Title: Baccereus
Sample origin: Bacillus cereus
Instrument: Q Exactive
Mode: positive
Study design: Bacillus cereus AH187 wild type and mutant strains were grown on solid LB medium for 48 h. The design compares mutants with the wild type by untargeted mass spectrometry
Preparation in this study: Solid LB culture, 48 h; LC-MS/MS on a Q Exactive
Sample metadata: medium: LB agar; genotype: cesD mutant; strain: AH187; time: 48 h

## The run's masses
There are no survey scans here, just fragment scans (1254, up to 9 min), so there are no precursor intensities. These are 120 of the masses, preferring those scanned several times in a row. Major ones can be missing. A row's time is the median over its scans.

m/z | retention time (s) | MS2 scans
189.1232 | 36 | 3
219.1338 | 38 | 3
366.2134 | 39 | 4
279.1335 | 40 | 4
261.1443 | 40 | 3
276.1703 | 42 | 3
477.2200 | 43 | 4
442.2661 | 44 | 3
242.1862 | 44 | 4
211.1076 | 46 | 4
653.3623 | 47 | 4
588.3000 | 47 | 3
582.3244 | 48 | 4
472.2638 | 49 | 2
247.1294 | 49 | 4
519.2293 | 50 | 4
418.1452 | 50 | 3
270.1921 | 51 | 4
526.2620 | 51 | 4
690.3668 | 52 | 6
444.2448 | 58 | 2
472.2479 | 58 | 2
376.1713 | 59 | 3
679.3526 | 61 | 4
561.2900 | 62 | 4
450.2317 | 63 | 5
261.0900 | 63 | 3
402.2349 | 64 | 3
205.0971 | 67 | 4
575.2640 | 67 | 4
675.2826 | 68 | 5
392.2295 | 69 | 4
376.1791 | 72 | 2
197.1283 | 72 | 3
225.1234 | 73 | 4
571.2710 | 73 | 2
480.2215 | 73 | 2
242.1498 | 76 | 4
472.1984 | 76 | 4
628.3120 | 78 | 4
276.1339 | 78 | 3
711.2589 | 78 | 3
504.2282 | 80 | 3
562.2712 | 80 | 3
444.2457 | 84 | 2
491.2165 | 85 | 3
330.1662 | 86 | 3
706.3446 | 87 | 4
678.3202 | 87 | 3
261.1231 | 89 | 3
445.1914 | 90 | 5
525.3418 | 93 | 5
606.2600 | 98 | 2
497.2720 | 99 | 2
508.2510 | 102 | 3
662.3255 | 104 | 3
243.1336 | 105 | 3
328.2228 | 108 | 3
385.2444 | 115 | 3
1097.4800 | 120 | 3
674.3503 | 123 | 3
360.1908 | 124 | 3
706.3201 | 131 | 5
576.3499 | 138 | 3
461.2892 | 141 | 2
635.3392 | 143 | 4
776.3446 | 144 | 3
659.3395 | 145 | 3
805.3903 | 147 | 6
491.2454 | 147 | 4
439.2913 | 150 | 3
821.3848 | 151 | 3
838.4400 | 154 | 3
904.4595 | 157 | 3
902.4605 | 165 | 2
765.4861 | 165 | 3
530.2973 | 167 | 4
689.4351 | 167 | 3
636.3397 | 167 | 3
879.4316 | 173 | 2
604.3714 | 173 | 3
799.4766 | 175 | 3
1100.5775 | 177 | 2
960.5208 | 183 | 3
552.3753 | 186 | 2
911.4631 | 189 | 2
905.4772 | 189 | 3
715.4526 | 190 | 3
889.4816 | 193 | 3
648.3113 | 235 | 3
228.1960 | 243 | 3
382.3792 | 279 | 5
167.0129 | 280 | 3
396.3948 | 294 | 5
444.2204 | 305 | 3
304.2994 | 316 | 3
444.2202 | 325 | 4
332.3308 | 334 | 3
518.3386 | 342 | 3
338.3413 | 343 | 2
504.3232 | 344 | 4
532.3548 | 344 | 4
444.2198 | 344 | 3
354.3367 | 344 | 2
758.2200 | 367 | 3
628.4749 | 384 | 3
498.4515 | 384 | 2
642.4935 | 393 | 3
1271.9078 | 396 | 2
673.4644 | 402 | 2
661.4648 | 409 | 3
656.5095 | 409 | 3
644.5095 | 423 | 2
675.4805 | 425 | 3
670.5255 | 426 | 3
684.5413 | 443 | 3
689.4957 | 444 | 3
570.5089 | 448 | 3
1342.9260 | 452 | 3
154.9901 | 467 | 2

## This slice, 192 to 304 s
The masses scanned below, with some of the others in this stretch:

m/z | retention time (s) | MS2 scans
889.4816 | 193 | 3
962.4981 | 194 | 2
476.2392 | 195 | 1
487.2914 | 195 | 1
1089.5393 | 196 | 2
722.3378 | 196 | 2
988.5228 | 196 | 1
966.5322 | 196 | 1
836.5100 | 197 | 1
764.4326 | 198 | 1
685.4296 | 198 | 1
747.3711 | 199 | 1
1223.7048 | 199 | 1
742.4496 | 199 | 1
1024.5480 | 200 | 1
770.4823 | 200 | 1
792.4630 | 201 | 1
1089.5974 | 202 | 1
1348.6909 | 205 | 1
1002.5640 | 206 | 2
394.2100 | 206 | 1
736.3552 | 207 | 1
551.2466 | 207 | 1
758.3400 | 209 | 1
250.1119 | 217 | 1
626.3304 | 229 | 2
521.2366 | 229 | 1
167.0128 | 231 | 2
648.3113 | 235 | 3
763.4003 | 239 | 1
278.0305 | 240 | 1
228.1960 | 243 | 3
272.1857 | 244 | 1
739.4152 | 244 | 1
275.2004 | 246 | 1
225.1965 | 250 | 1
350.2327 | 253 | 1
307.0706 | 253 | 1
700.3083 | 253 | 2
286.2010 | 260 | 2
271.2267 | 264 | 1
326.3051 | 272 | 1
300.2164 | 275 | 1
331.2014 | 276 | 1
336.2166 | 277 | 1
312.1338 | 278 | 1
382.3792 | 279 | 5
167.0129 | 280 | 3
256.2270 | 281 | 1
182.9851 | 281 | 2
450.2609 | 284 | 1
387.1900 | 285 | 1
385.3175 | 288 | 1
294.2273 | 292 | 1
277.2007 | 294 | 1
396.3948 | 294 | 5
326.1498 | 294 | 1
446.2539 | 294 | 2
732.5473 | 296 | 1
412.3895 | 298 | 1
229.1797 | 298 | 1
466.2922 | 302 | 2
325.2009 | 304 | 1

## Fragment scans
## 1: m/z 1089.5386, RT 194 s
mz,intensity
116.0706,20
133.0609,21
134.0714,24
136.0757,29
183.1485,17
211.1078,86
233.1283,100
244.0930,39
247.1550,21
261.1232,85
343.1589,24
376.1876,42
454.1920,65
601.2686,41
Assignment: Low-mass fragments fit 136.0757 C8H10NO+, 134.0714 C7H8N3+, 116.0706 C5H10NO2+. Possible markers: 136.0757 (tyrosine immonium). Formula: undetermined. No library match.

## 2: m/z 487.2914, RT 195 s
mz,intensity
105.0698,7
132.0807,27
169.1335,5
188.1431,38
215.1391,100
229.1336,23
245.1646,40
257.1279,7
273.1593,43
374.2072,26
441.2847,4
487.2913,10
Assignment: Ion C26H39N4O5+, likely [M+H]+ of C26H38N4O5; structure open. Confidence 0.78.
Fragment ions:
487.2913 C26H39N4O5+ (precursor)
441.2847 C25H37N4O3+
374.2072 C20H28N3O4+
273.1593 C16H21N2O2+
257.1279 C15H17N2O2+
245.1646 C15H21N2O+
229.1336 C14H17N2O+
215.1391 C10H19N2O3+
188.1431 C13H18N+
169.1335 C9H17N2O+
132.0807 C9H10N+
105.0698 C8H9+

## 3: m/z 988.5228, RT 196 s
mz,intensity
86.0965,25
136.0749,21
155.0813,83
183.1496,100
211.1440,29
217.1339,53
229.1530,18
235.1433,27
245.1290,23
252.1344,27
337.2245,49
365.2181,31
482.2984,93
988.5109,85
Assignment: Low-mass fragments fit 155.0813 C7H11N2O2+, 86.0965 C5H12N+. Possible markers: 86.0965 (leucine or isoleucine immonium). Formula: undetermined. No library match.

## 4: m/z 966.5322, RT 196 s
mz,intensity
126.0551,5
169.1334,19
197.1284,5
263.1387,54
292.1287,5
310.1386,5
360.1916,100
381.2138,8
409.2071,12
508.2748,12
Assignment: Ion C48H72N9O12+, likely [M+H]+ of C48H71N9O12; structure open. Confidence 0.73.
Fragment ions:
310.1386 C14H20N3O5+
292.1287 C14H18N3O4+
263.1387 C14H19N2O3+
197.1284 C10H17N2O2+
169.1334 C9H17N2O+
126.0551 C6H8NO2+

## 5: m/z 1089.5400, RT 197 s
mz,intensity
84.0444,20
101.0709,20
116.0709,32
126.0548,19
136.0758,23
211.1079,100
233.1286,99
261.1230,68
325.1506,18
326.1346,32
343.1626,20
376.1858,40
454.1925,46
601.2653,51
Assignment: Low-mass fragments fit 136.0758 C8H10NO+, 126.0548 C6H8NO2+, 116.0709 C5H10NO2+, 101.0709 C4H9N2O+, 84.0444 C4H6NO+. Possible markers: 136.0758 (tyrosine immonium), 84.0444 (glutamate or glutamine fragment). Formula: undetermined. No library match.

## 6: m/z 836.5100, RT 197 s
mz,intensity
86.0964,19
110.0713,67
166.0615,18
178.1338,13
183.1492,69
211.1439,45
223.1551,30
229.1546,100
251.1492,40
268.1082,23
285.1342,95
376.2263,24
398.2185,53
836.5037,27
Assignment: Low-mass fragments fit 110.0713 C5H8N3+, 86.0964 C5H12N+. Possible markers: 110.0713 (histidine immonium), 86.0964 (leucine or isoleucine immonium). Formula: undetermined. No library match.

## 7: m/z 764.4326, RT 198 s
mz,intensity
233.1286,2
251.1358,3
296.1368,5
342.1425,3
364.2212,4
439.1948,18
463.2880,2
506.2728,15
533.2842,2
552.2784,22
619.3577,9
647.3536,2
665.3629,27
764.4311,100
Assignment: [M+Na]+ of C38H59N7O8; a weak lead is CCC(C)C(NC(=O)C(NC(=O)C1CCCN1C(=O)C(Cc1ccccc1)NC(=O)C1CCCN1C(=O)CN)C(C)CC)C(=O)NC(C(=O)O)C(C)C or something close to it. Confidence 0.52. Likely class: Polypeptides.
Fragment ions:
764.4311 C38H59N7NaO8+ (precursor)
296.1368 C15H19N3NaO2+
233.1286 C13H17N2O2+
Candidates for C38H59N7O8 [M+Na]+, with the chance of each:
CCC(C)C(NC(=O)C(NC(=O)C1CCCN1C(=O)C(Cc1ccccc1)NC(=O)C1CCCN1C(=O)CN)C(C)CC)C(=O)NC(C(=O)O)C(C)C (34%)
CCC(C)C(NC(=O)C1CCCN1C(=O)C(Cc1ccccc1)NC(=O)C1CCCN1C(=O)CN)C(=O)NC(CC(C)C)C(=O)NC(C(=O)O)C(C)C (16%)
not listed (50%)

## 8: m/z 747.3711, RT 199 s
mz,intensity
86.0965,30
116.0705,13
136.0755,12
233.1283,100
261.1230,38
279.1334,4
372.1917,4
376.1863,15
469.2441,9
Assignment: Ion C39H51N6O9+, likely [M+H]+ of C39H50N6O9; structure open. Confidence 0.86.
Fragment ions:
376.1863 C19H26N3O5+
372.1917 C20H26N3O4+
279.1334 C14H19N2O4+
261.1230 C14H17N2O3+
233.1283 C13H17N2O2+
136.0755 C8H10NO+
116.0705 C5H10NO2+
86.0965 C5H12N+

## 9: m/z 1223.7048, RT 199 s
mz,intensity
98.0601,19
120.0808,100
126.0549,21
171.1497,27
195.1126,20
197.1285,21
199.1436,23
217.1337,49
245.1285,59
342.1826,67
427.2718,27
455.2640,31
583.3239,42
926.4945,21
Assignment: Best ion formula, uncertain: C60H95N12O15+. Confidence 0.55.
Fragment ions:
245.1285 C14H17N2O2+
217.1337 C13H17N2O+
199.1436 C10H19N2O2+
197.1285 C10H17N2O2+
195.1126 C10H15N2O2+
171.1497 C9H19N2O+
126.0549 C6H8NO2+
120.0808 C8H10N+
98.0601 C5H8NO+

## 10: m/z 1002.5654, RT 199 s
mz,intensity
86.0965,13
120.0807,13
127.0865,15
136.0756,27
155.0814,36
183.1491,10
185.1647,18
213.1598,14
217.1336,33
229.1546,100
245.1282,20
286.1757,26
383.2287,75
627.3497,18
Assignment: Ion C52H76N9O11+, likely [M+H]+ of C52H75N9O11; structure open. Confidence 0.82.
Fragment ions:
286.1757 C13H24N3O4+
245.1282 C14H17N2O2+
229.1546 C11H21N2O3+
217.1336 C13H17N2O+
213.1598 C11H21N2O2+
185.1647 C10H21N2O+
183.1491 C10H19N2O+
155.0814 C7H11N2O2+
136.0756 C8H10NO+
127.0865 C6H11N2O+
120.0807 C8H10N+
86.0965 C5H12N+

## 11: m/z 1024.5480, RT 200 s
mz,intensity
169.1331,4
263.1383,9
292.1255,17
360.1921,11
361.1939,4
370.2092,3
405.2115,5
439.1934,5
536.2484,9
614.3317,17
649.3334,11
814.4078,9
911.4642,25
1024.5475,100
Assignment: Ion C52H75N9NaO11+, likely [M+Na]+ of C52H75N9O11; structure open. Confidence 0.70.
Fragment ions:
1024.5475 C52H75N9NaO11+ (precursor)
263.1383 C14H19N2O3+
169.1331 C9H17N2O+

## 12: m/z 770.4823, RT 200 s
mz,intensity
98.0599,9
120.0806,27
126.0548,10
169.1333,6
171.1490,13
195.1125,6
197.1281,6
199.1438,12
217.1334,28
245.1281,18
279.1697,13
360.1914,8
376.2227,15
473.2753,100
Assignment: Ion C40H64N7O8+, likely [M+H]+ of C40H63N7O8; structure open. Confidence 0.75.
Fragment ions:
473.2753 C25H37N4O5+
279.1697 C15H23N2O3+
245.1281 C14H17N2O2+
217.1334 C13H17N2O+
199.1438 C10H19N2O2+
197.1281 C10H17N2O2+
195.1125 C10H15N2O2+
171.1490 C9H19N2O+
169.1333 C9H17N2O+
126.0548 C6H8NO2+
120.0806 C8H10N+
98.0599 C5H8NO+
Candidates for C40H63N7O8 [M+H]+, with the chance of each:
CC(C)CC(NC(=O)C(Cc1ccccc1)NC(=O)C1CCCN1C(=O)C1CCCN1C(=O)C(NC(=O)C(NC(=O)C(N)C(C)C)C(C)C)C(C)C)C(=O)O (in silico) (14%)
not listed (86%)

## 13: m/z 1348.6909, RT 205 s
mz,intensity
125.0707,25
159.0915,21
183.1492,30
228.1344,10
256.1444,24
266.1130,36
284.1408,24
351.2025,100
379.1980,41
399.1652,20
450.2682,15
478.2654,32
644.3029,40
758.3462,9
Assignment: Best ion formula, uncertain: C63H94N15O18+. Confidence 0.61.
Fragment ions:
284.1408 C18H20O3+•
266.1130 C12H16N3O4+
256.1444 C15H18N3O+
228.1344 C10H18N3O3+
183.1492 C10H19N2O+
159.0915 C10H11N2+
125.0707 C6H9N2O+

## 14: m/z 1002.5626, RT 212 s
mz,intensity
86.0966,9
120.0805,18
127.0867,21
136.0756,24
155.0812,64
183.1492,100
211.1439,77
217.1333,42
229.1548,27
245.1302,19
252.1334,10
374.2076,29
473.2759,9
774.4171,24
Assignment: Best ion formula, uncertain: C52H76N9O11+. A better scan would help confirm this. Confidence 0.62.
Fragment ions:
252.1334 C12H18N3O3+
229.1548 C11H21N2O3+
217.1333 C13H17N2O+
211.1439 C11H19N2O2+
183.1492 C10H19N2O+
155.0812 C7H11N2O2+
136.0756 C8H10NO+
127.0867 C6H11N2O+
120.0805 C8H10N+
86.0966 C5H12N+

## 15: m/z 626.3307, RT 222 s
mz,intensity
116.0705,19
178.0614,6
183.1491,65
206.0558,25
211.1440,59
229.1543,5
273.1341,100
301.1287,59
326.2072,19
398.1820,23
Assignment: Ion C31H44N7O7+, likely [M+H]+ of C31H43N7O7; structure open. Confidence 0.82.
Fragment ions:
398.1820 C20H24N5O4+
229.1543 C11H21N2O3+
211.1440 C11H19N2O2+
206.0558 C9H8N3O3+
183.1491 C10H19N2O+
178.0614 C8H8N3O2+
116.0705 C5H10NO2+

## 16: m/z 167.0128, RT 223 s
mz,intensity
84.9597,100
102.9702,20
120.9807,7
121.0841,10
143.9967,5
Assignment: Likely inorganic or metal-containing ion. Confidence 0.80.

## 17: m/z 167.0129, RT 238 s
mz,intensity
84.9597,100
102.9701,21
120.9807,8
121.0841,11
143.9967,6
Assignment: Likely inorganic or metal-containing ion. Confidence 0.80.

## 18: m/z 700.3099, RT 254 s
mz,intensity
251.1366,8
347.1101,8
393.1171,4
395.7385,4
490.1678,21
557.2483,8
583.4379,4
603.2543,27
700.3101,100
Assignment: Candidate ion formulas, none certain: C38H47NNaO10+ 0.16. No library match.

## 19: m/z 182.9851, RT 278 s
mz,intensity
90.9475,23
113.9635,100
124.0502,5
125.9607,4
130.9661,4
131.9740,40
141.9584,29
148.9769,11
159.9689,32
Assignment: Likely inorganic or metal-containing ion. Confidence 0.80.

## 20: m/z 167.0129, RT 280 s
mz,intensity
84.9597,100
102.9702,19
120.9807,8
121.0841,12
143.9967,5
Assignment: Likely inorganic or metal-containing ion. Confidence 0.80.

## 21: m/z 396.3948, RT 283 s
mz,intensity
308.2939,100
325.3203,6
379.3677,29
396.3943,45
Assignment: Ion C24H50N3O+, likely [M+H]+ of C24H49N3O; structure open. Confidence 1.00. Likely class: Carboximidic acids and derivatives.
Fragment ions:
396.3943 C24H50N3O+ (precursor)
379.3677 C24H47N2O+
325.3203 C20H41N2O+
308.2939 C20H38NO+

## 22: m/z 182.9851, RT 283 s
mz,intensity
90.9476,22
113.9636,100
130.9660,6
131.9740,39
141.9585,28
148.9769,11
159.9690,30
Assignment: Likely inorganic or metal-containing ion. Confidence 0.80.

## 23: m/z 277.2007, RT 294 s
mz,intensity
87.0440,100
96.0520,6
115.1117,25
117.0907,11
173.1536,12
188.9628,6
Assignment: Ion C14H29O5+, likely [M+H]+ of C14H28O5; structure open. Confidence 0.99.
Fragment ions:
173.1536 C10H21O2+
117.0907 C6H13O2+
115.1117 C7H15O+
87.0440 C4H7O2+

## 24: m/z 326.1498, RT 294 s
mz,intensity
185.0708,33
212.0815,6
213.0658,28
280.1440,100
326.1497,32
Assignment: Ion C18H20N3O3+, likely [M+H]+ of C18H19N3O3; structure open. Confidence 1.00.
Fragment ions:
326.1497 C18H20N3O3+ (precursor)
280.1440 C17H18N3O+
213.0658 C12H9N2O2+
212.0815 C12H10N3O+
185.0708 C11H9N2O+
Candidates for C18H19N3O3 [M+H]+, with the chance of each:
CCC(C)C(NC(=O)c1cc2c(cn1)[nH]c1ccccc12)C(=O)O (5%)
CC(C)CC(NC(=O)c1nccc2c1[nH]c1ccccc12)C(=O)O (in silico) (4%)
CC(C)CC(NC(=O)c1cc2c(cn1)[nH]c1ccccc12)C(=O)O (3%)
not listed (88%)

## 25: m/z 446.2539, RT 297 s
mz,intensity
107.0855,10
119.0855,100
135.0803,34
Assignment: Ion formula C25H36NO6+; adduct and structure open. Confidence 1.00.
Fragment ions:
135.0803 C9H11O+
119.0855 C9H11+
107.0855 C8H11+

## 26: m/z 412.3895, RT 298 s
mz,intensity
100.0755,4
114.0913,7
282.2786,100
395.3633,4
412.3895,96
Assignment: Ion C24H50N3O2+; neutral C24H49N3O2, RDBE 2; structure open.
Fragment ions:
412.3895 C24H50N3O2+ (precursor)
395.3633 C24H47N2O2+
282.2786 C18H36NO+
114.0913 C6H12NO+
100.0755 C5H10NO+

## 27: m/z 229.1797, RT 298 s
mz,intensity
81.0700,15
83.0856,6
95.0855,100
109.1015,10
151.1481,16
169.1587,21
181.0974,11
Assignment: Ion C13H25O3+, likely [M+H]+ of C13H24O3; structure open. Confidence 0.87.
Fragment ions:
169.1587 C11H21O+
151.1481 C11H19+
109.1015 C8H13+
95.0855 C7H11+
83.0856 C6H11+
81.0700 C6H9+
Candidates for C13H24O3 [M+H]+, with the chance of each:
10-oxoundecyl acetate, CC(=O)CCCCCCCCCOC(C)=O (9%)
11-hydroxyundec-2-enyl acetate, CC(=O)OCC=CCCCCCCCCO (4%)
not listed (87%)

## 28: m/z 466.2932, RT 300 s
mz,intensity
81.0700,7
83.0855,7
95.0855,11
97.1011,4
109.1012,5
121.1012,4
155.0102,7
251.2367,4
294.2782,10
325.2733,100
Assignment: Lipid: LPE 17:1 (C22H44NO7P, [M+H]+).
Fragment ions:
325.2733 C20H37O3+
294.2782 C19H36NO+
251.2367 C17H31O+
155.0102 C3H8O5P+
121.1012 C9H13+
109.1012 C8H13+
97.1011 C7H13+
95.0855 C7H11+
83.0855 C6H11+
81.0700 C6H9+

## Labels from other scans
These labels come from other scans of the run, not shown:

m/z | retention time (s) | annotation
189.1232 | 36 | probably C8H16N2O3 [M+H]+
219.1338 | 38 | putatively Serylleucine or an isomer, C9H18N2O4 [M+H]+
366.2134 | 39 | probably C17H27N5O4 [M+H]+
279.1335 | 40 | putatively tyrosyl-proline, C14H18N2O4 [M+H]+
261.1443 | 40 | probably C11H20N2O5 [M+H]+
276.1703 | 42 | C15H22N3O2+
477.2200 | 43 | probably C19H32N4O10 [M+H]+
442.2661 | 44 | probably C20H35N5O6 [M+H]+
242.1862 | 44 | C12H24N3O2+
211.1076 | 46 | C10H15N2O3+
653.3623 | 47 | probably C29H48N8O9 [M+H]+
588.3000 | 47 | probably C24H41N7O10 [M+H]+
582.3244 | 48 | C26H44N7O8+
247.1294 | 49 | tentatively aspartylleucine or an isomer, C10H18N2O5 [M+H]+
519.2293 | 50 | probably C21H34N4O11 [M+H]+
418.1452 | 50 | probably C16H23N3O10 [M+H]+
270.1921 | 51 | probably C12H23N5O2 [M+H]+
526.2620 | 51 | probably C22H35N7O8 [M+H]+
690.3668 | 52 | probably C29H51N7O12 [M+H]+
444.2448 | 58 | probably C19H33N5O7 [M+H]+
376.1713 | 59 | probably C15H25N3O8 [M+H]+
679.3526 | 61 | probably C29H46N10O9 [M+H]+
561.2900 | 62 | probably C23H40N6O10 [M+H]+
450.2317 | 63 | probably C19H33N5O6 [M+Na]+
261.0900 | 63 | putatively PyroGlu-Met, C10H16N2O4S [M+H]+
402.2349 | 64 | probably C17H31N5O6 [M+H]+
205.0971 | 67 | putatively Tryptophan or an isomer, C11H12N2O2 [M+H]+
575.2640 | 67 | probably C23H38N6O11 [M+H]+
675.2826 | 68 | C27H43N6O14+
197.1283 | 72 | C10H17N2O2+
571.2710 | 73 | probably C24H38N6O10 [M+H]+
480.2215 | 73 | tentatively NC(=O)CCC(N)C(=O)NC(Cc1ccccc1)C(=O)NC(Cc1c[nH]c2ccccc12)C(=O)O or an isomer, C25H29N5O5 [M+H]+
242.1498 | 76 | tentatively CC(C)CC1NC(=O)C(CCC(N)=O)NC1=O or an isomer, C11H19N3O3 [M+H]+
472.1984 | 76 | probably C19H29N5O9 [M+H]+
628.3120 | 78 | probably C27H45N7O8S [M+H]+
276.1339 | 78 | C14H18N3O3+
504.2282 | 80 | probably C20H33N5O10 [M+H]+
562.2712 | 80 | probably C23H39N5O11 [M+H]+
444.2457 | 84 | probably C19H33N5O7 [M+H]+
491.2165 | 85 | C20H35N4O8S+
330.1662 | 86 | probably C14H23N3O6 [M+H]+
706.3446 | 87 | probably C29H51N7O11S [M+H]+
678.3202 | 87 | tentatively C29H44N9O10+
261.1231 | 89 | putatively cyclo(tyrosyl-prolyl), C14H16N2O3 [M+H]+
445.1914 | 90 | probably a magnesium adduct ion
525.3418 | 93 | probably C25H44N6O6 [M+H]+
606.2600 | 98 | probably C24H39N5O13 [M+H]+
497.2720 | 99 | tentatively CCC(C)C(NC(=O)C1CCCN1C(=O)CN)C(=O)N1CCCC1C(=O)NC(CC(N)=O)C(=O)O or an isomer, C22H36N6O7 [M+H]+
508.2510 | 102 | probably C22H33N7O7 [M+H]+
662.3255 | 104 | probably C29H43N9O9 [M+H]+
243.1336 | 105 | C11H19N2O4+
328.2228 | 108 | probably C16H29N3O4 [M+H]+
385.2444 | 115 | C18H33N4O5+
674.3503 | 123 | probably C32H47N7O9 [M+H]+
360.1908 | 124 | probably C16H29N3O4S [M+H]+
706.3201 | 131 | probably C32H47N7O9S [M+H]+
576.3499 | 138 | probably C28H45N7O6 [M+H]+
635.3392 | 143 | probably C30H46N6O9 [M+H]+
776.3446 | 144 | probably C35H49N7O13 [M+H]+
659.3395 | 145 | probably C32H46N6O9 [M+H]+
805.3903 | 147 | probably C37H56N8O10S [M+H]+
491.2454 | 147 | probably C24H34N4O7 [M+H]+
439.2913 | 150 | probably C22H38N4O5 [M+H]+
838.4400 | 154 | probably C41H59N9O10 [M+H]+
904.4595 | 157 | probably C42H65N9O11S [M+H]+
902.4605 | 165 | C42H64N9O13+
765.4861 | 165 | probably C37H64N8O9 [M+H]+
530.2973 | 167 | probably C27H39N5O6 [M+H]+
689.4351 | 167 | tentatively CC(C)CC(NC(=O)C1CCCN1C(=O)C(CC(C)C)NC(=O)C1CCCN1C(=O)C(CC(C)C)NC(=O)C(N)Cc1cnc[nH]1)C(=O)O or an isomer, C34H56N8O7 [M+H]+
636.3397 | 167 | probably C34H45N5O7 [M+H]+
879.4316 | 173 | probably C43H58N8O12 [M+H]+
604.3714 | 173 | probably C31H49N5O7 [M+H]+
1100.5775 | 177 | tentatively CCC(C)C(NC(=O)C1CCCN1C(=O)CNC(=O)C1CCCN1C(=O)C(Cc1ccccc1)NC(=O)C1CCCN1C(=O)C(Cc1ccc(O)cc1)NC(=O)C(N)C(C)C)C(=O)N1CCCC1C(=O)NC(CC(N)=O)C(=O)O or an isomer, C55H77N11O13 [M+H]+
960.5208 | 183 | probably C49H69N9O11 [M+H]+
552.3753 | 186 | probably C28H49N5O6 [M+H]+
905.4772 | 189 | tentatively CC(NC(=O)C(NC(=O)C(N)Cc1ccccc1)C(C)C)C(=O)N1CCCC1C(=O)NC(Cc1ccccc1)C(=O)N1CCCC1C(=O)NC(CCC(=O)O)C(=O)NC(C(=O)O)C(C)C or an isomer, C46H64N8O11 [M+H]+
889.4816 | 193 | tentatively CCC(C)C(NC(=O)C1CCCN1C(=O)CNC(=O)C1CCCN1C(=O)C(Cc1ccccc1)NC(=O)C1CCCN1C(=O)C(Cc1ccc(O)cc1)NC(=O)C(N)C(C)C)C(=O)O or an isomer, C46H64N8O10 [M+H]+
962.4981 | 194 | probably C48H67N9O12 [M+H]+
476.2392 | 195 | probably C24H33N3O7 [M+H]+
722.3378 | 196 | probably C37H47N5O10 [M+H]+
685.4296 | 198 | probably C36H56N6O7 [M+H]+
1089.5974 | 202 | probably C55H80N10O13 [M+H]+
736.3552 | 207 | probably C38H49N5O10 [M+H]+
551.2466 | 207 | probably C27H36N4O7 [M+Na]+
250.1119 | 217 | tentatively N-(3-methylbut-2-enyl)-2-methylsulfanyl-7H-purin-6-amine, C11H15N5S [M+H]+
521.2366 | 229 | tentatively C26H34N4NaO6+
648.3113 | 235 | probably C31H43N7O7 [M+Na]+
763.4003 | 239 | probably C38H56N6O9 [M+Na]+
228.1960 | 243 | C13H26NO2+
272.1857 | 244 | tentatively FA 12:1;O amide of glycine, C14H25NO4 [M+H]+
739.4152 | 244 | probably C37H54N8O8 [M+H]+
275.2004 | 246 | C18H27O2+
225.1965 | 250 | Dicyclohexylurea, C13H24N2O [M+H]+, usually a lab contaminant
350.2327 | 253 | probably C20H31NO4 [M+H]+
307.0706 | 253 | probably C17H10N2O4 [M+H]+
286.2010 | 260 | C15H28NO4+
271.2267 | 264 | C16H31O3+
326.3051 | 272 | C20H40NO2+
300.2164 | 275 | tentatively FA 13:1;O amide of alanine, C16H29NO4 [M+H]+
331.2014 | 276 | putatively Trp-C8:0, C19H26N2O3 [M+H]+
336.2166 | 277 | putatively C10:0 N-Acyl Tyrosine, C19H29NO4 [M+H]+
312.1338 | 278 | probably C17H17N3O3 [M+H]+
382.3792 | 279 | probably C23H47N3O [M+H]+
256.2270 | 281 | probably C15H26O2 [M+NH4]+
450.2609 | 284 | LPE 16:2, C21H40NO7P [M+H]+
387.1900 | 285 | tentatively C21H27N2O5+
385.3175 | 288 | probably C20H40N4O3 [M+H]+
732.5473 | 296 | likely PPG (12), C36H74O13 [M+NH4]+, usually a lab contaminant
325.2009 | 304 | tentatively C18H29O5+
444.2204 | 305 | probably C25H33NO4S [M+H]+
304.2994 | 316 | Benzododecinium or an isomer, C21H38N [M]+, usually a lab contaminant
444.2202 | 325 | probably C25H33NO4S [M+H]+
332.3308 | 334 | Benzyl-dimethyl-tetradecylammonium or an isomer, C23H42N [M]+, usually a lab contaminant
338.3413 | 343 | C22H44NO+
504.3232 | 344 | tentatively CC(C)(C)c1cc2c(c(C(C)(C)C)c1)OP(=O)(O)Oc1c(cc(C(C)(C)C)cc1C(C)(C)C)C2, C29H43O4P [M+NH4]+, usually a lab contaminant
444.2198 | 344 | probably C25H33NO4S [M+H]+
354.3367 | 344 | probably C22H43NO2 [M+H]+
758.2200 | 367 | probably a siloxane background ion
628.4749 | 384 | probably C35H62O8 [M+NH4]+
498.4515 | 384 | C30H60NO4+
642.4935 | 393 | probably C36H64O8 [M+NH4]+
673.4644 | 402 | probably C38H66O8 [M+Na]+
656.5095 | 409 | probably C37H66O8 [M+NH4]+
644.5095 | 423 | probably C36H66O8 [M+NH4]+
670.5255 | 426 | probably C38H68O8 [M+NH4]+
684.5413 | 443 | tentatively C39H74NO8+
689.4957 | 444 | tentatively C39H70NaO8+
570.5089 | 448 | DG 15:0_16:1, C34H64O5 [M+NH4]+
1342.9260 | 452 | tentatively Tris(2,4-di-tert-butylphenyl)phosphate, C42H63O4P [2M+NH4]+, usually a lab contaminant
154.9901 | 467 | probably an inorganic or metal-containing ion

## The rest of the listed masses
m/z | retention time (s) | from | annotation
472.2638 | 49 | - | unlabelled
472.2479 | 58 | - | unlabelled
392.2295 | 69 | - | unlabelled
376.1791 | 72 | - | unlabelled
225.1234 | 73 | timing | probably [M+H-NH3]+ of the molecule that gives 242.1498 (tentatively CC(C)CC1NC(=O)C(CCC(N)=O)NC1=O or an isomer)
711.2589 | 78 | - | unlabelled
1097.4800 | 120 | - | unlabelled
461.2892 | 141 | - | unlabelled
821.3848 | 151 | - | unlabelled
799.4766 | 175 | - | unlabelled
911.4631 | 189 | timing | probably [M+Na]+ of the molecule that gives 889.4816 (C46H64N8O10)
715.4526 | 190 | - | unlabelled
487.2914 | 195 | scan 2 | probably C26H38N4O5 [M+H]+
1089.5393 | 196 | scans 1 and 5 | unlabelled
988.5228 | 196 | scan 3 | unlabelled
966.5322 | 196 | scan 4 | probably C48H71N9O12 [M+H]+
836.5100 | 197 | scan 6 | unlabelled
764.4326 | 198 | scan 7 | tentatively CCC(C)C(NC(=O)C(NC(=O)C1CCCN1C(=O)C(Cc1ccccc1)NC(=O)C1CCCN1C(=O)CN)C(C)CC)C(=O)NC(C(=O)O)C(C)C or an isomer, C38H59N7O8 [M+Na]+
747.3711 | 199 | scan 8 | probably C39H50N6O9 [M+H]+
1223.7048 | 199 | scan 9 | tentatively C60H95N12O15+
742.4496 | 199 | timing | probably [M+H]+ of the molecule that gives 764.4326 (C38H59N7O8)
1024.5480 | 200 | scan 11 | probably C52H75N9O11 [M+Na]+
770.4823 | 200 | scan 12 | probably C40H63N7O8 [M+H]+
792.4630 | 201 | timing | probably [M+Na]+ of the molecule that gives 770.4823 (C40H63N7O8)
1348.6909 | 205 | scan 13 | tentatively C63H94N15O18+
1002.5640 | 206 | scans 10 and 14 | probably C52H75N9O11 [M+H]+
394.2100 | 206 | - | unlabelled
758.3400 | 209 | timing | probably [M+Na]+ of the molecule that gives 736.3552 (C38H49N5O10)
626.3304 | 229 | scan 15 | probably C31H43N7O7 [M+H]+
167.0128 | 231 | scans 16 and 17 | probably an inorganic or metal-containing ion
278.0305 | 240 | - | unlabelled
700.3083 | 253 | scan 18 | unlabelled
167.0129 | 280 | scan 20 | probably an inorganic or metal-containing ion
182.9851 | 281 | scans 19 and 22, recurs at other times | probably an inorganic or metal-containing ion (perhaps background, or a peak's tail)
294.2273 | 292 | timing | probably [M+NH4]+ of the molecule that gives 277.2007 (C14H28O5)
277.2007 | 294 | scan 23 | probably C14H28O5 [M+H]+
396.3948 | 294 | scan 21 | probably C24H49N3O [M+H]+
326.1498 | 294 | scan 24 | probably C18H19N3O3 [M+H]+
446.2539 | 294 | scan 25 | C25H36NO6+
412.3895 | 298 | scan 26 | C24H50N3O2+
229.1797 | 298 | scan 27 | probably C13H24O3 [M+H]+
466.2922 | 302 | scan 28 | LPE 17:1, C22H44NO7P [M+H]+
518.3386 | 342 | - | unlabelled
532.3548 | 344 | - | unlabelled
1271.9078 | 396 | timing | probably [2M+Na]+ of the molecule that gives 642.4935 (C36H64O8)
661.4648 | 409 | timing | probably [M+Na]+ of the molecule that gives 656.5095 (C37H66O8)
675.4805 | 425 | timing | probably [M+Na]+ of the molecule that gives 670.5255 (C38H68O8)

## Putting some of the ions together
- At 76 s, 2 masses probably come from one molecule, tentatively CC(C)CC1NC(=O)C(CCC(N)=O)NC1=O or an isomer (C11H19N3O3): 242.1498 [M+H]+ and 225.1234 [M+H-NH3]+.
- At 193 s, 2 masses probably come from one molecule, tentatively CCC(C)C(NC(=O)C1CCCN1C(=O)CNC(=O)C1CCCN1C(=O)C(Cc1ccccc1)NC(=O)C1CCCN1C(=O)C(Cc1ccc(O)cc1)NC(=O)C(N)C(C)C)C(=O)O or an isomer (C46H64N8O10): 889.4816 [M+H]+ and 911.4631 [M+Na]+.
- At 198 s, 2 masses probably come from one molecule, tentatively CCC(C)C(NC(=O)C(NC(=O)C1CCCN1C(=O)C(Cc1ccccc1)NC(=O)C1CCCN1C(=O)CN)C(C)CC)C(=O)NC(C(=O)O)C(C)C or an isomer (C38H59N7O8): 764.4326 [M+Na]+ and 742.4496 [M+H]+.
- At 200 s, 2 masses probably come from one molecule, C40H63N7O8: 770.4823 [M+H]+ and 792.4630 [M+Na]+.
- At 207 s, 2 masses probably come from one molecule, C38H49N5O10: 736.3552 [M+H]+ and 758.3400 [M+Na]+.
- At 294 s, 2 masses probably come from one molecule, C14H28O5: 277.2007 [M+H]+ and 294.2273 [M+NH4]+.
- At 393 s, 2 masses probably come from one molecule, C36H64O8: 642.4935 [M+NH4]+ and 1271.9078 [2M+Na]+.
- At 409 s, 2 masses probably come from one molecule, C37H66O8: 656.5095 [M+NH4]+ and 661.4648 [M+Na]+.
- At 426 s, 2 masses probably come from one molecule, C38H68O8: 670.5255 [M+NH4]+ and 675.4805 [M+Na]+.